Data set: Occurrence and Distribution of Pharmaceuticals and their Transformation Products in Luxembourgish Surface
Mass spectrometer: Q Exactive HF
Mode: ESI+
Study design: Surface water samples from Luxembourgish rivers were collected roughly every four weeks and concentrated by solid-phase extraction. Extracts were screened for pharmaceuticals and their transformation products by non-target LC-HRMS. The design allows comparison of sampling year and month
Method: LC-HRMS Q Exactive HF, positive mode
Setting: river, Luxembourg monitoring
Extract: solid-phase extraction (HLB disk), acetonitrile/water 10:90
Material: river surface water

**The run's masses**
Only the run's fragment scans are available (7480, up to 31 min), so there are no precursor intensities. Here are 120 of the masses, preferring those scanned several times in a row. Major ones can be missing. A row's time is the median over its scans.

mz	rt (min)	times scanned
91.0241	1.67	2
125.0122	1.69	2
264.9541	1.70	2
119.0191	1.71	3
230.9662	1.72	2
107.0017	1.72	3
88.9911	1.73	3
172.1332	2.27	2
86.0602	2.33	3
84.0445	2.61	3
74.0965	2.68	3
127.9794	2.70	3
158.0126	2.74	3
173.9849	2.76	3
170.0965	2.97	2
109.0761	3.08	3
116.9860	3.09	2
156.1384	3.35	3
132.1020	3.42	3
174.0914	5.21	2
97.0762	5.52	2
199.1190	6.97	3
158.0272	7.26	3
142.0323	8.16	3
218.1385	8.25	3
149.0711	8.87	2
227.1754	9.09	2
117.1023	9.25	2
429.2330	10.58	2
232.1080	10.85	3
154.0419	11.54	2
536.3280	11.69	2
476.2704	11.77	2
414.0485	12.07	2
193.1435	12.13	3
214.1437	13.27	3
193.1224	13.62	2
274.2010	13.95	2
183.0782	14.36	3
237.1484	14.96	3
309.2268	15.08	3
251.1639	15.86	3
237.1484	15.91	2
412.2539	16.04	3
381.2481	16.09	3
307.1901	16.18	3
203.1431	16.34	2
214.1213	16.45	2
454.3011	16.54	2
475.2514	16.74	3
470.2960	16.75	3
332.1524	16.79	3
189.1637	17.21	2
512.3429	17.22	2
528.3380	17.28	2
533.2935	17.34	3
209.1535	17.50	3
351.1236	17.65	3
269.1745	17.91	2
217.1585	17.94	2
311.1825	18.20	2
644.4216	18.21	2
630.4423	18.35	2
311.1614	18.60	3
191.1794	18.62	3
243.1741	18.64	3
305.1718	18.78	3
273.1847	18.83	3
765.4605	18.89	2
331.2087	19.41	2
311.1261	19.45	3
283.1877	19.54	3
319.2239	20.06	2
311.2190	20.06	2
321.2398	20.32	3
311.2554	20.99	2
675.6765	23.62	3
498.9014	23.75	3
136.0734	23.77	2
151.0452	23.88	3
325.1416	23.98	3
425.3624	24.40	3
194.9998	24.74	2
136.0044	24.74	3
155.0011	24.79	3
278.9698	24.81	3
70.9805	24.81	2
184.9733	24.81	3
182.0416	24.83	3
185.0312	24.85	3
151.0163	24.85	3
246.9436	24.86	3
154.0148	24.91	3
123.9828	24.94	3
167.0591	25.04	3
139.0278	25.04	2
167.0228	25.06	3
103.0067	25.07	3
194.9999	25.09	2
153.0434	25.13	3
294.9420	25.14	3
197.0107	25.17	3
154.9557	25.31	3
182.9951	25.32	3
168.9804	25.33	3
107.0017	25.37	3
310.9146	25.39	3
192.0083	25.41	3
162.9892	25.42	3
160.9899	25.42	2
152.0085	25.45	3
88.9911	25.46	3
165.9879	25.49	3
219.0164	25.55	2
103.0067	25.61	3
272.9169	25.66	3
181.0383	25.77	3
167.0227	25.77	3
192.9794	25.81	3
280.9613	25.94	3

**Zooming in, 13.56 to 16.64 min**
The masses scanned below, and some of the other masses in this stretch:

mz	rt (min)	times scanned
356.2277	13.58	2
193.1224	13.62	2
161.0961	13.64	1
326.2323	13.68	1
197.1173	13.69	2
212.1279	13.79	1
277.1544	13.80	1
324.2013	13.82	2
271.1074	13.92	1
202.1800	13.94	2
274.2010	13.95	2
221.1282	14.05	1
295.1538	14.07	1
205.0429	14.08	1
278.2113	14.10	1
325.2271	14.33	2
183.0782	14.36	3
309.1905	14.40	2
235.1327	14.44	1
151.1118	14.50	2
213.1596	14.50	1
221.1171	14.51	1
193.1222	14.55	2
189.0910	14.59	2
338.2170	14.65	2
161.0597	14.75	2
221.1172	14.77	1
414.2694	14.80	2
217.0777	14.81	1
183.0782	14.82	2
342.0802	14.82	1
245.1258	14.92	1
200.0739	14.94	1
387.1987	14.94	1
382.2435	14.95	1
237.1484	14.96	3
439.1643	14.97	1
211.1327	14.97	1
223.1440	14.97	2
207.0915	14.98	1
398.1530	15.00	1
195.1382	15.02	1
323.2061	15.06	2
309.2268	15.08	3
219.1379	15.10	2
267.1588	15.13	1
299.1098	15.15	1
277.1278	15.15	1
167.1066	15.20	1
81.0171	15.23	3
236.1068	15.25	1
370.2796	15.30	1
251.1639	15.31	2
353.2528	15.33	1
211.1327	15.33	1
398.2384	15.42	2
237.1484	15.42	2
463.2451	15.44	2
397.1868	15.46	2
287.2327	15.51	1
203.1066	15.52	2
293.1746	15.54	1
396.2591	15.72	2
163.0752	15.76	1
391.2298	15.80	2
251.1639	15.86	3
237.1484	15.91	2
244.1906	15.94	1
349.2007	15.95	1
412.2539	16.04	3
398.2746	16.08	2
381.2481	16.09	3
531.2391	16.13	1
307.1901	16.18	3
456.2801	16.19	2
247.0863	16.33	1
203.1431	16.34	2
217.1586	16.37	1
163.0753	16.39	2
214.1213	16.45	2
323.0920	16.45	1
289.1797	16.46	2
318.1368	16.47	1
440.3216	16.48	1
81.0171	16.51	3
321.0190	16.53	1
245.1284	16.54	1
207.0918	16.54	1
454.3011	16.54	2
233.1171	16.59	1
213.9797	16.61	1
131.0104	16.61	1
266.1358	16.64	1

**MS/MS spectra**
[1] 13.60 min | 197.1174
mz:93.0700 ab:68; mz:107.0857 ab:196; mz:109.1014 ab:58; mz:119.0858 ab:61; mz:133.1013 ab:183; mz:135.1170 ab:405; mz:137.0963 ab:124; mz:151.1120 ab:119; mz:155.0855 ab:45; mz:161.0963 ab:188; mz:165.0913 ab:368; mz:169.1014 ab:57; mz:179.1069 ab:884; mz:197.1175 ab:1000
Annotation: Ion formula C11H17O3+; adduct and structure open. Likely class: Benzofurans.
Annotated peaks: 93.0700 C7H9+ | 107.0857 C8H11+ loss of C3H6O3 | 109.1014 C8H13+ loss of C3H4O3 | 119.0858 C9H11+ loss of C2H6O3 | 133.1013 C10H13+ loss of CH2O2 + H2O | 135.1170 C10H15+ loss of CH2O3 | 137.0963 C9H13O+ loss of C2H4O2 | 151.1120 C10H15O+ loss of CH2O2 | 161.0963 C11H13O+ loss of 2 H2O | 165.0913 C10H13O2+ loss of CH4O | 179.1069 C11H15O2+ loss of H2O | 197.1175 C11H17O3+ precursor

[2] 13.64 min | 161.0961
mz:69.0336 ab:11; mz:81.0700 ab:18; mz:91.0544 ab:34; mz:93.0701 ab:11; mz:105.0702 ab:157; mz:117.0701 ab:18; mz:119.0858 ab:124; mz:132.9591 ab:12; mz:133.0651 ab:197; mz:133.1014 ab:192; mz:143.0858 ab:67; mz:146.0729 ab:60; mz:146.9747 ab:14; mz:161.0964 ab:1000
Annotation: Ion formula C11H13O+; adduct and structure open.
Annotated peaks: 69.0336 C4H5O+ loss of C7H8 | 81.0700 C6H9+ loss of C5H4O | 91.0544 C7H7+ loss of C4H6O | 93.0701 C7H9+ loss of C4H4O | 105.0702 C8H9+ loss of C3H4O | 117.0701 C9H9+ loss of C2H4O | 119.0858 C9H11+ loss of C2H2O | 133.0651 C9H9O+ loss of C2H4 | 133.1014 C10H13+ loss of CO | 143.0858 C11H11+ loss of H2O | 146.0729 C10H10O+• | 161.0964 C11H13O+ precursor

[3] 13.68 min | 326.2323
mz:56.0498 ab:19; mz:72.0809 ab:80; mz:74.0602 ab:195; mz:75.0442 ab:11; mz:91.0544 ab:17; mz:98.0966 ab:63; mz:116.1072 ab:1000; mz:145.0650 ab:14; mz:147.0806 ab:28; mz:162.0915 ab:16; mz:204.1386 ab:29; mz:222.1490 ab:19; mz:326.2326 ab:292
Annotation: Level 2: Bisoprolol | C18H31NO4 | [M+H]+ | O(CCOC(C)C)Cc1ccc(OCC(O)CNC(C)C)cc1. Class: Benzene and substituted derivatives.
Annotated peaks: 56.0498 C3H6N+ | 72.0809 C4H10N+ from *CNC(C)C | 74.0602 C3H8NO+ | 75.0442 C3H7O2+ | 91.0544 C7H7+ benzyl/tropylium | 98.0966 C6H12N+ | 116.1072 C6H14NO+ from *CC(O)CNC(C)C | 145.0650 C10H9O+ | 147.0806 C10H11O+ | 162.0915 C10H12NO+ | 222.1490 C13H20NO2+ from *Cc1ccc(OCC(O)CNC(C)C)cc1 | 326.2326 C18H32NO4+ precursor

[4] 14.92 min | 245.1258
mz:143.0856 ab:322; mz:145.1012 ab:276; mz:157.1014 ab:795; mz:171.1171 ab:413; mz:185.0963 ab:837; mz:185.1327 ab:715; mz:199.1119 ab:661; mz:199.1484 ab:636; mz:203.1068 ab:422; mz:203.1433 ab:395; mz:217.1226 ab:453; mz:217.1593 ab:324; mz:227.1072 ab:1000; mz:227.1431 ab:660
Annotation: Ion formula C12H18N2NaO2+; adduct and structure open. This ion alone may not settle the call.

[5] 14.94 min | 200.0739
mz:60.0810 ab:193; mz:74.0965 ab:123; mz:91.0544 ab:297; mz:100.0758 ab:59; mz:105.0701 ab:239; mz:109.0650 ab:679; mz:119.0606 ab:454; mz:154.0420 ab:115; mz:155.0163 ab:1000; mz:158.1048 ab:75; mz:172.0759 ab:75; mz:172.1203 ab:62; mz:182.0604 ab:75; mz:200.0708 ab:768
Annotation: Neutral losses: C2H7N to 155.0163. Fragments with one fitting formula: 109.0650 C7H9O+, 105.0701 C8H9+, 100.0758 C5H10NO+, 91.0544 C7H7+, 74.0965 C4H12N+, 60.0810 C3H10N+. Formula: undetermined. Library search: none.

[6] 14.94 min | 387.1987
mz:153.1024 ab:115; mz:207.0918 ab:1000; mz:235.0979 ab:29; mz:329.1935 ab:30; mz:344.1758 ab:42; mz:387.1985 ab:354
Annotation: Ion formula C17H32NaO8+; adduct and structure open. This ion alone may not settle the call. Much of the strong signal is not assigned to this ion.

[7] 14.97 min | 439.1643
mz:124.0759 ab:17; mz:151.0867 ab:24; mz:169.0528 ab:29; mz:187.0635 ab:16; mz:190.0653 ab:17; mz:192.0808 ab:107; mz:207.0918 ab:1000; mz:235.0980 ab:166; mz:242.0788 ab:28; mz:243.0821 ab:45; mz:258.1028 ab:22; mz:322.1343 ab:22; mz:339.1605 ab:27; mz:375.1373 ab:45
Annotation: [M+H]+ of C22H23ClN6O2; a weak lead is CC(O)CCc1nc(Cl)c(CO)n1Cc1ccc(-c2ccccc2-c2nn[nH]n2)cc1 or something close to it.
Annotated peaks: 192.0808 C14H10N+ | 207.0918 C14H11N2+ | 235.0980 C14H11N4+
Structure candidates for C22H23ClN6O2 [M+H]+, most likely first: CC(O)CCc1nc(Cl)c(CO)n1Cc1ccc(-c2ccccc2-c2nn[nH]n2)cc1 27% | CCCC(O)c1nc(Cl)c(CO)n1Cc1ccc(-c2ccccc2-c2nn[nH]n2)cc1 6% | none of these 67%

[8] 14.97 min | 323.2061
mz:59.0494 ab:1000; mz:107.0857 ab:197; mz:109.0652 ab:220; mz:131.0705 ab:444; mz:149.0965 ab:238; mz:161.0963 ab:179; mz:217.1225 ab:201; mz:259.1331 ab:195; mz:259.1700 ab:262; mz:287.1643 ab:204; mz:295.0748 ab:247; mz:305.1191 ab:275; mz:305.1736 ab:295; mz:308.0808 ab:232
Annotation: C15H31O7+; most likely C15H30O7 as [M+H]+. No structure assigned. Likely class: Organooxygen compounds. This scan alone may not settle the call.
Annotated peaks: 59.0494 C3H7O+ | 107.0857 C8H11+ | 109.0652 C7H9O+ | 131.0705 C6H11O3+ | 149.0965 C10H13O+ | 161.0963 C11H13O+
Structure candidates for C15H30O7 [M+H]+, most likely first: CC(O)COC(C)COC(C)COC(C)COC(C)C(=O)O (in silico) 15% | CC(O)COC(C)COC(C)COC(C)COCCC(=O)O 3% | none of these 82%

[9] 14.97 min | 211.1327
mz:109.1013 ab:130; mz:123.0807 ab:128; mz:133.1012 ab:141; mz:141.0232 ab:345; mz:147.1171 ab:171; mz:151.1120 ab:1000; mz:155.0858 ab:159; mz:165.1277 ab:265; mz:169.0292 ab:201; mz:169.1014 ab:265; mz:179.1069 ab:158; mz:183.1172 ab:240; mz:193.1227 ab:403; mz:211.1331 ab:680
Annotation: Neutral losses: H2O to 193.1227, CH2O2 to 165.1277, C2H4O2 to 151.1120, CH2O2 + H2O to 147.1171. Fragments with one fitting formula: 165.1277 C11H17O+, 151.1120 C10H15O+, 147.1171 C11H15+, 133.1012 C10H13+, 123.0807 C8H11O+, 109.1013 C8H13+. Formula: undetermined. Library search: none.

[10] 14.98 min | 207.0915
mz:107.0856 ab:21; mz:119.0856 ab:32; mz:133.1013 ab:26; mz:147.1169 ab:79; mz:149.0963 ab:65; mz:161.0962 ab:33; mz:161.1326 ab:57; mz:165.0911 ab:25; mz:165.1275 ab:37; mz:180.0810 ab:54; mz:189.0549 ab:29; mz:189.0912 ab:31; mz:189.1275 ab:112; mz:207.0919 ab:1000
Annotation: Tentative composition C14H11N2+. This spectrum alone may not be enough to confirm it.

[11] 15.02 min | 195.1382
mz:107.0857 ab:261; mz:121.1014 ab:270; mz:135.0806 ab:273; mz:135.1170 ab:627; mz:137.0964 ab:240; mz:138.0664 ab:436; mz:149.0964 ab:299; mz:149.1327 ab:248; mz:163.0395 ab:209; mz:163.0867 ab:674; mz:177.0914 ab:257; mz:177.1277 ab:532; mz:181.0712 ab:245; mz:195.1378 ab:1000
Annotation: C12H19O2+; most likely C12H18O2 as [M+H]+. No structure assigned.
Annotated peaks: 107.0857 C8H11+ loss of C4H8O2 | 121.1014 C9H13+ loss of C3H6O2 | 135.0806 C9H11O+ loss of C3H8O | 135.1170 C10H15+ loss of C2H4O2 | 137.0964 C9H13O+ loss of C3H6O | 149.0964 C10H13O+ loss of C2H6O | 149.1327 C11H17+ loss of CH2O2 | 177.1277 C12H17O+ loss of H2O | 195.1378 C12H19O2+ precursor

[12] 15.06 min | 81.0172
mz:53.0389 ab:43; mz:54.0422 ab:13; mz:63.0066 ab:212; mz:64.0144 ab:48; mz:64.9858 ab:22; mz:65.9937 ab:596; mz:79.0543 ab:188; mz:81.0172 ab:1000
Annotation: Neutral losses: H2O to 63.0066. Formula: undetermined. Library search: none.

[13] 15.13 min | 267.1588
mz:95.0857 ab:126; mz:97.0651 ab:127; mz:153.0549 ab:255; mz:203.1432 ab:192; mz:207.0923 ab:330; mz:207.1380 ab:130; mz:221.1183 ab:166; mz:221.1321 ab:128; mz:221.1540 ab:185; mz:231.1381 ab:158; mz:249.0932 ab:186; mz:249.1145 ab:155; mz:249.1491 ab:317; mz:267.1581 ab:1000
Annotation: Ion formula C15H23O4+; adduct and structure open.
Annotated peaks: 95.0857 C7H11+ | 97.0651 C6H9O+ | 153.0549 C8H9O3+ | 203.1432 C14H19O+ loss of CH2O2 + H2O | 207.1380 C13H19O2+ loss of C2H4O2 | 221.1183 C13H17O3+ loss of C2H6O | 221.1540 C14H21O2+ loss of CH2O2 | 231.1381 C15H19O2+ loss of 2 H2O | 249.1491 C15H21O3+ loss of H2O | 267.1581 C15H23O4+ precursor

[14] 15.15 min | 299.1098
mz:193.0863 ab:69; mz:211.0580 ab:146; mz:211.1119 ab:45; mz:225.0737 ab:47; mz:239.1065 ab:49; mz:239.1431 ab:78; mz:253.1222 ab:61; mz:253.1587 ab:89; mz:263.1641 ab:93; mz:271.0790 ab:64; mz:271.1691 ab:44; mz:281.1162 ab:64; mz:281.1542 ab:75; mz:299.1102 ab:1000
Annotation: Likely calcium adduct ion: CaC12H23N2O2S+.

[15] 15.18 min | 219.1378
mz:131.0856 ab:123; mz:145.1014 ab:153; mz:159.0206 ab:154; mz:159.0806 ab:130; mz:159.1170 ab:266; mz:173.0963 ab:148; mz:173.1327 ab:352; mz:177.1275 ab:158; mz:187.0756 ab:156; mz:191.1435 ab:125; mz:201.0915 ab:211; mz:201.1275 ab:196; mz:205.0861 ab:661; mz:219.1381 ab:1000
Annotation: Ion formula C14H19O2+; adduct and structure open.
Annotated peaks: 131.0856 C10H11+ loss of C4H8O2 | 145.1014 C11H13+ loss of C3H6O2 | 159.0806 C11H11O+ loss of C3H8O | 159.1170 C12H15+ loss of C2H4O2 | 173.0963 C12H13O+ loss of C2H6O | 173.1327 C13H17+ loss of CH2O2 | 177.1275 C12H17O+ loss of C2H2O | 191.1435 C13H19O+ loss of CO | 201.1275 C14H17O+ loss of H2O | 219.1381 C14H19O2+ precursor

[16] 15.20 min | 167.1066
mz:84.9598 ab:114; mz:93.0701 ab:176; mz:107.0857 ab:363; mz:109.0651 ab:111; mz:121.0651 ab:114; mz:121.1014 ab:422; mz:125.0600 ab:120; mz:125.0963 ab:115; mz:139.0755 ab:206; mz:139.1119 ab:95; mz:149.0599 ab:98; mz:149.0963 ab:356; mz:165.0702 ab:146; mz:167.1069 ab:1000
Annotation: C10H15O2+; most likely C10H14O2 as [M+H]+. No structure assigned.
Annotated peaks: 93.0701 C7H9+ loss of C3H6O2 | 107.0857 C8H11+ loss of C2H4O2 | 109.0651 C7H9O+ loss of C3H6O | 121.0651 C8H9O+ loss of C2H6O | 121.1014 C9H13+ loss of CH2O2 | 125.0600 C7H9O2+ loss of C3H6 | 125.0963 C8H13O+ loss of C2H2O | 139.0755 C8H11O2+ loss of C2H4 | 139.1119 C9H15O+ loss of CO | 149.0963 C10H13O+ loss of H2O | 167.1069 C10H15O2+ precursor

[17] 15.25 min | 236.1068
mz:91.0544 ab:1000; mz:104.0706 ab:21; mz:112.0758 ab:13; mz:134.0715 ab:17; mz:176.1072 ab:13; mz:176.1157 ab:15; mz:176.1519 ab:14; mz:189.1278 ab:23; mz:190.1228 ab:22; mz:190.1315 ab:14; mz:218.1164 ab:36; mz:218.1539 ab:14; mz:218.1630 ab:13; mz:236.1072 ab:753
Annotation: Tentative composition C16H14NO+.
Annotated peaks: 91.0544 C7H7+ | 236.1072 C16H14NO+ precursor

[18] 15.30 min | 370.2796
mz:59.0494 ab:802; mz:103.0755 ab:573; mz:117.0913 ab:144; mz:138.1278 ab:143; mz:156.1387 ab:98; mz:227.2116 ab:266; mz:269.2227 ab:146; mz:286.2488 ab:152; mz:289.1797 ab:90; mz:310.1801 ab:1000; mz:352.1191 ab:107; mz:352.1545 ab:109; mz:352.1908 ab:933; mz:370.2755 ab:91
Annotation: Tentative composition C17H40NO7+.

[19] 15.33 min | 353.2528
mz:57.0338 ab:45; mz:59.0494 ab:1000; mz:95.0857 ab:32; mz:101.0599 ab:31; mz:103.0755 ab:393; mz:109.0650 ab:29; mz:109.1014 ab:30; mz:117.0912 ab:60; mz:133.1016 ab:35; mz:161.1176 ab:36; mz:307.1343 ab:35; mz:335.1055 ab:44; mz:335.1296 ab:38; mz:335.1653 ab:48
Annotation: [M+H]+ of C17H36O7; a weak lead is CC(O)COC(C)COC(C)COC(C)COC(C)COC(C)O or something close to it. Likely class: Organooxygen compounds.
Annotated peaks: 57.0338 C3H5O+ | 59.0494 C3H7O+ | 103.0755 C5H11O2+ | 117.0912 C6H13O2+
Structure candidates for C17H36O7 [M+H]+, most likely first: CC(O)COC(C)COC(C)COC(C)COC(C)COC(C)O 8% | CC(O)COC(C)COC(C)COC(C)COC(C)COCCO (in silico) 8% | CC(CO)OCC(C)OCC(C)OCC(C)OCC(C)OCCO (in silico) 5% | none of these 79%

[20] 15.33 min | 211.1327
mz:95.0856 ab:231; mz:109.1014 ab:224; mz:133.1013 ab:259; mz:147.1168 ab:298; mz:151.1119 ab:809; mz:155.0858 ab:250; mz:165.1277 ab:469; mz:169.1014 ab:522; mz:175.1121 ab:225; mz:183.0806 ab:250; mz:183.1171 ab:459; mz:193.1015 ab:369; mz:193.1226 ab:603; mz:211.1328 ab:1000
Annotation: Neutral losses: H2O to 193.1226, CH2O2 to 165.1277, C2H4O2 to 151.1119, CH2O2 + H2O to 147.1168. Fragments with one fitting formula: 165.1277 C11H17O+, 151.1119 C10H15O+, 147.1168 C11H15+, 133.1013 C10H13+, 109.1014 C8H13+, 95.0856 C7H11+. Formula: undetermined. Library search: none.

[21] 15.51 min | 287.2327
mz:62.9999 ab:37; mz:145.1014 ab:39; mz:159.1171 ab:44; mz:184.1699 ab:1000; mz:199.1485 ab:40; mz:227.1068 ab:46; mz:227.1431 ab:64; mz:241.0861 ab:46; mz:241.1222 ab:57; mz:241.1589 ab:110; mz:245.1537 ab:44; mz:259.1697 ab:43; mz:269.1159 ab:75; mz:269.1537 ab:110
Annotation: Tentatively carboxymethyl-dimethyl-[3-(octanoylamino)propyl]azanium, CCCCCCCC(=O)NCCC[N+](C)(C)CC(=O)[O-] (C15H30N2O3, [M+H]+). This ion alone may not settle the call.
Annotated peaks: 159.1171 C12H15+ | 184.1699 C11H22NO+

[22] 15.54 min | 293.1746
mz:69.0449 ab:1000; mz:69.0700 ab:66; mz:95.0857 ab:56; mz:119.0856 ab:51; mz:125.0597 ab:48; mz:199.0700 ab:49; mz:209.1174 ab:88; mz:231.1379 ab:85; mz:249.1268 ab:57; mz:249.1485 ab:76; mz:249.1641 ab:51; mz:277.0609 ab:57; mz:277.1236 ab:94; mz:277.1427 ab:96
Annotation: Tentative composition C17H25O4+. Much of the strong signal is not assigned to this ion.

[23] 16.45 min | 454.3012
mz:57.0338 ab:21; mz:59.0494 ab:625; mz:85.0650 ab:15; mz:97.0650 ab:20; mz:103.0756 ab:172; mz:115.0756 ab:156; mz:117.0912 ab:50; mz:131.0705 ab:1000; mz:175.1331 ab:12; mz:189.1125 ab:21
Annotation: Tentative composition C21H44NO9+.
Annotated peaks: 59.0494 C3H7O+ | 103.0756 C5H11O2+ | 115.0756 C6H11O2+ | 117.0912 C6H13O2+ | 131.0705 C6H11O3+

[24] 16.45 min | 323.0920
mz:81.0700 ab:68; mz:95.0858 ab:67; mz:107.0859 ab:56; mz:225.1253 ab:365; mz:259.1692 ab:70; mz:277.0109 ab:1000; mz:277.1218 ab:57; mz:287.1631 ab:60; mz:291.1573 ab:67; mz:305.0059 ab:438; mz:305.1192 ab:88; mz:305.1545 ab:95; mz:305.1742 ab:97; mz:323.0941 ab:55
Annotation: Fragments with one fitting formula: 107.0859 C8H11+, 95.0858 C7H11+, 81.0700 C6H9+. Formula: undetermined. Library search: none.

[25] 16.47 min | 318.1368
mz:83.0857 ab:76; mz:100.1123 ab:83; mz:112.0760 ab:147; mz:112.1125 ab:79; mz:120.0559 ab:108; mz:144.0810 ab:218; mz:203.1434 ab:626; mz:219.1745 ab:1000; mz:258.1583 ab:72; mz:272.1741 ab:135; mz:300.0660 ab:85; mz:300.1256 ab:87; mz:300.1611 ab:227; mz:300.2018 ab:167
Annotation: Fragments with one fitting formula: 144.0810 C10H10N+, 120.0559 C6H6N3+, 112.1125 C7H14N+, 112.0760 C6H10NO+, 100.1123 C6H14N+, 83.0857 C6H11+. Formula: undetermined. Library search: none.

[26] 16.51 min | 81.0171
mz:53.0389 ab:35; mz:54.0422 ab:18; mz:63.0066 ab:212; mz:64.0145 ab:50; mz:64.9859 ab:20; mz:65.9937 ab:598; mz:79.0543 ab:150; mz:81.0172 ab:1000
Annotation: Neutral losses: H2O to 63.0066. Formula: undetermined. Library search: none.

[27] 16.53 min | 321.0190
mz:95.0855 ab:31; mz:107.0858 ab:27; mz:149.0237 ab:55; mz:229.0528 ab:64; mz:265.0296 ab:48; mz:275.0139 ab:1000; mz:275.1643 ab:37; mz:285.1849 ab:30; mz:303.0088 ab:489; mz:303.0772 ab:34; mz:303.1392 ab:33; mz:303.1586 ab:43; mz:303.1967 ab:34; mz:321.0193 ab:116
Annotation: Likely lorazepam, O=C1Nc2ccc(Cl)cc2C(c2ccccc2Cl)=NC1O (C15H10Cl2N2O2, [M+H]+). Likely class: Benzodiazepines.
Annotated peaks: 229.0528 C13H10ClN2+ loss of C2HClO2 | 265.0296 C13H11Cl2N2+ loss of C2O2 | 275.0139 C14H9Cl2N2+ loss of CH2O2 | 303.0088 C15H9Cl2N2O+ loss of H2O | 321.0193 C15H11Cl2N2O2+ precursor
Structure candidates for C15H10Cl2N2O2 [M+H]+, most likely first: lorazepam, O=C1Nc2ccc(Cl)cc2C(c2ccccc2Cl)=NC1O 70% | 3,7-dichloro-4-hydroxy-5-phenyl-3H-1,4-benzodiazepin-2-one, O=C1N=c2ccc(Cl)cc2=C(c2ccccc2)N(O)C1Cl 8% | O=C1Cc2ccc(Cl)nc2C(c2ccccc2Cl)=NC1O 5% | O=C1C(O)N=C(c2ccccc2Cl)c2ccccc2N1Cl 3% | none of these 14%

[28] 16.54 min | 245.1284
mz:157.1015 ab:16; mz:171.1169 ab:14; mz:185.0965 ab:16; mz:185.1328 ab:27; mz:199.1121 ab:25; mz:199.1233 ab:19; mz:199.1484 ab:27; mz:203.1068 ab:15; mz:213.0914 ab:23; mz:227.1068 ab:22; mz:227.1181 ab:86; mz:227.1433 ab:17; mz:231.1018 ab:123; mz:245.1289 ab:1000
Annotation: Neutral losses: H2O to 227.1181, CH2O2 to 199.1233. Fragments with one fitting formula: 171.1169 C13H15+, 157.1015 C12H13+. Formula: undetermined. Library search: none.

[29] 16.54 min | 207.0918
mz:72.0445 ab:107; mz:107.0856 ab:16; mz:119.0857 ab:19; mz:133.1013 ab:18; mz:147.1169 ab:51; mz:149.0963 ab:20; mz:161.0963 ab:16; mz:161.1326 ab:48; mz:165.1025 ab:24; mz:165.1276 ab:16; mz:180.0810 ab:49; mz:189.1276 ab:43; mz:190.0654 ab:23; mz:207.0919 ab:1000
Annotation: Tentative composition C14H11N2+. This spectrum alone may not be enough to confirm it.

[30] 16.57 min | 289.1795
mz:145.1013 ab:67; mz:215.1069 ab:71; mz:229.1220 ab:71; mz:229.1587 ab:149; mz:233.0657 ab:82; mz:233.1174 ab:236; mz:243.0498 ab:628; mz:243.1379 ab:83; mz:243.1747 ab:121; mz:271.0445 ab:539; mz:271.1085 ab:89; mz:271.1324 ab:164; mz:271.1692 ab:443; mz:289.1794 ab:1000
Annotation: Ion formula C18H25O3+; adduct and structure open. This scan alone may not settle the call.

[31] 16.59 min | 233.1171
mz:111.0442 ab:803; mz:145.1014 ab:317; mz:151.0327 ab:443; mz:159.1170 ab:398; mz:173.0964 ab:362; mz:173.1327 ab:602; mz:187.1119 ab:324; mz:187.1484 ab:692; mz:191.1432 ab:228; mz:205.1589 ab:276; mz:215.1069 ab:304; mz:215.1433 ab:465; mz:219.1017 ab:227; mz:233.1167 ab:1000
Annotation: Ion formula C14H17O3+; adduct and structure open. This scan alone may not settle the call.
Annotated peaks: 111.0442 C6H7O2+ | 145.1014 C11H13+ loss of C3H4O3 | 159.1170 C12H15+ loss of C2H2O3 | 173.0964 C12H13O+ loss of C2H4O2 | 187.1119 C13H15O+ loss of CH2O2 | 215.1069 C14H15O2+ loss of H2O | 219.1017 C13H15O3+ loss of CH2 | 233.1167 C14H17O3+ precursor
Structure candidates for C14H16O3 [M+H]+, most likely first: fraxinellone, CC1=C2C(=O)OC(c3ccoc3)C2(C)CCC1 15% | 4a-methyl-4,5,6,7-tetrahydro-3H-benzo[i]chromene-2,9-dione, CC12CCCC3=CC(=O)C=CC31OC(=O)CC2 4% | CC1=CC(=O)C2OC(=O)CC3C=CCC1C32C 4% | O=C(O)CCC1CCc2ccc3c(c21)CCO3 3% | none of these 74%

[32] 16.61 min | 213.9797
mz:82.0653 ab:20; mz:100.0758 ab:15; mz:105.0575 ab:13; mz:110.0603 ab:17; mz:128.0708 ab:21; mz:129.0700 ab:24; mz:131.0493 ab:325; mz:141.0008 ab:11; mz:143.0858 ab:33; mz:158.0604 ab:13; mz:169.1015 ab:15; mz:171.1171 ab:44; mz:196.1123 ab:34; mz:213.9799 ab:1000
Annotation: Formula: undetermined. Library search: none.

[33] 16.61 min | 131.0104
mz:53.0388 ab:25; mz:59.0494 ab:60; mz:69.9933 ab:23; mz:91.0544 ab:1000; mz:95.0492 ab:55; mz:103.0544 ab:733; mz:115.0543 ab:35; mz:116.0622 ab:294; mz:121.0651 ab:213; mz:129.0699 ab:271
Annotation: Reads as inorganic or metal-containing ion. This scan alone may not settle the call.

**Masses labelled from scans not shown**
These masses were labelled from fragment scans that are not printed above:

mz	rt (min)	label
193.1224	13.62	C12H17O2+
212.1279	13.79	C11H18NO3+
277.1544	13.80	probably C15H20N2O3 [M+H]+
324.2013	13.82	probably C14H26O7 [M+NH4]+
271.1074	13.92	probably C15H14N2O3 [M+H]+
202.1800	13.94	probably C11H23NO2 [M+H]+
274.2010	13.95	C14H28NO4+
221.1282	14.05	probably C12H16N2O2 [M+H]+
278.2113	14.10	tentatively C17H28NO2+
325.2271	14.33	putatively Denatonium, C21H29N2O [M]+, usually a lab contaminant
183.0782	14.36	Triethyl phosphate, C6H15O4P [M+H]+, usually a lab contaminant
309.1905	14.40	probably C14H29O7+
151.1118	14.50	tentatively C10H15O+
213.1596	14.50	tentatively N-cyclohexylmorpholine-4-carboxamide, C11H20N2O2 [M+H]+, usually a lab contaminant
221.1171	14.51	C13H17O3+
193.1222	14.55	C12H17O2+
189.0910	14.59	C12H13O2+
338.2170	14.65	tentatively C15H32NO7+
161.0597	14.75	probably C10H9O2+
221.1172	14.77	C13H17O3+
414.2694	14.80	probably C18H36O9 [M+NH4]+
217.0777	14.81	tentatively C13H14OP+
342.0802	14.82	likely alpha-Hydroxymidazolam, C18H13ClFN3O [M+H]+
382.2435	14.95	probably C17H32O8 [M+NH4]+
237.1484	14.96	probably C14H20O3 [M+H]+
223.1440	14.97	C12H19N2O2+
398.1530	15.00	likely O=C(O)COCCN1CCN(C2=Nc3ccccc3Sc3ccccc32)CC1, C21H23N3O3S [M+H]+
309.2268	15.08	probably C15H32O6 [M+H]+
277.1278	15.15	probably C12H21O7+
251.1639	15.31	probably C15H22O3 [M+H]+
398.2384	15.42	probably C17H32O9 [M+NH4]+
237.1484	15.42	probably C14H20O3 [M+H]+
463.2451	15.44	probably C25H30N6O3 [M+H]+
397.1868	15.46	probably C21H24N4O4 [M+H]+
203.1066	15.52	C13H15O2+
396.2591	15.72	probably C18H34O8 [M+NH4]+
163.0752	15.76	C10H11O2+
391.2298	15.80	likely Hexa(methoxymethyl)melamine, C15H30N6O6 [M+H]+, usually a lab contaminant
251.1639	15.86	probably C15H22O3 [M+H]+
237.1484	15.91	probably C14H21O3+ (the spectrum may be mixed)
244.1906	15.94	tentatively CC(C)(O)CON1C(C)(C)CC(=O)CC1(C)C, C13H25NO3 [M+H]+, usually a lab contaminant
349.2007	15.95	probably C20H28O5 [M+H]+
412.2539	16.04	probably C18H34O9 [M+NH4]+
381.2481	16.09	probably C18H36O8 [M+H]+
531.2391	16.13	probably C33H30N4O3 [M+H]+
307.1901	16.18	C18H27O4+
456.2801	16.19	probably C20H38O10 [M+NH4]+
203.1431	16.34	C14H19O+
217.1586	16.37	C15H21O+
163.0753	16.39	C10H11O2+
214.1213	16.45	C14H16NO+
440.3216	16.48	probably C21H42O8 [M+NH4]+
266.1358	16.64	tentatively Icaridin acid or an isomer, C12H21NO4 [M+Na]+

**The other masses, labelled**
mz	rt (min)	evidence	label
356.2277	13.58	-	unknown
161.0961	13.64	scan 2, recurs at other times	C11H13O+ (perhaps background, or a peak's tail)
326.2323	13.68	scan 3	putatively Bisoprolol, C18H31NO4 [M+H]+
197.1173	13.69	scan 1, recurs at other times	C11H17O3+ (perhaps background, or a peak's tail)
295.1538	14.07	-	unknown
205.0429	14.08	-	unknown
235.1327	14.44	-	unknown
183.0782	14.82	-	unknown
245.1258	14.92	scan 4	probably C12H18N2NaO2+
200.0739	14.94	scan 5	unknown
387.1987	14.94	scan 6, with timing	probably [M+Na]+ of the molecule that gives 382.2435 (C17H32O8)
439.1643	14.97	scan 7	tentatively CC(O)CCc1nc(Cl)c(CO)n1Cc1ccc(-c2ccccc2-c2nn[nH]n2)cc1 or an isomer, C22H23ClN6O2 [M+H]+
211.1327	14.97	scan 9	unknown
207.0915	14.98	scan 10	tentatively C14H11N2+
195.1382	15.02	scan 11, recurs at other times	probably C12H18O2 [M+H]+ (perhaps background, or a peak's tail)
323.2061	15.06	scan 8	probably C15H30O7 [M+H]+
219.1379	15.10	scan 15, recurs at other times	C14H19O2+ (perhaps background, or a peak's tail)
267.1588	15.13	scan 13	C15H23O4+
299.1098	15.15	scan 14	probably a calcium adduct ion
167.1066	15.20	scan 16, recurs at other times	probably C10H14O2 [M+H]+ (perhaps background, or a peak's tail)
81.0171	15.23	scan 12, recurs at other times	unknown (perhaps background, or a peak's tail)
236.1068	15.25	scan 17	tentatively C16H14NO+
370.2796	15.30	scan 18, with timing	probably [M+NH4]+ of the molecule that gives 353.2528 (tentatively CC(O)COC(C)COC(C)COC(C)COC(C)COC(C)O or an isomer), usually a lab contaminant
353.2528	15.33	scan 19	tentatively CC(O)COC(C)COC(C)COC(C)COC(C)COC(C)O or an isomer, C17H36O7 [M+H]+, usually a lab contaminant
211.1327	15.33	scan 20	unknown
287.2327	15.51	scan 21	tentatively carboxymethyl-dimethyl-[3-(octanoylamino)propyl]azanium, C15H30N2O3 [M+H]+, usually a lab contaminant
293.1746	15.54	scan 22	tentatively C17H25O4+ (the spectrum may be mixed)
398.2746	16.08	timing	probably [M+NH4]+ of the molecule that gives 381.2481 (C18H36O8)
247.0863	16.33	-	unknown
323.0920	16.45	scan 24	unknown
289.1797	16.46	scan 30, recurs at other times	probably C18H25O3+ (perhaps background, or a peak's tail)
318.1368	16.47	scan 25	unknown
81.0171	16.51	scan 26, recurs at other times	unknown (perhaps background, or a peak's tail)
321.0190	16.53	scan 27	likely lorazepam, C15H10Cl2N2O2 [M+H]+
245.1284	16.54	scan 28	unknown
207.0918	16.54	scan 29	tentatively C14H11N2+
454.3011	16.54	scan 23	tentatively C21H44NO9+
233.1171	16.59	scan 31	probably C14H17O3+
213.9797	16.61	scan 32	unknown
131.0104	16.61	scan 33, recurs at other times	probably an inorganic or metal-containing ion (perhaps background, or a peak's tail)

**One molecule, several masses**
- At 14.95 min, 2 masses probably come from one molecule, C17H32O8: 382.2435 [M+NH4]+ and 387.1987 [M+Na]+.
- At 15.33 min, 2 masses probably come from one molecule, tentatively CC(O)COC(C)COC(C)COC(C)COC(C)COC(C)O or an isomer (C17H36O7), usually a lab contaminant: 353.2528 [M+H]+ and 370.2796 [M+NH4]+.
- At 16.09 min, 2 masses probably come from one molecule, C18H36O8: 381.2481 [M+H]+ and 398.2746 [M+NH4]+.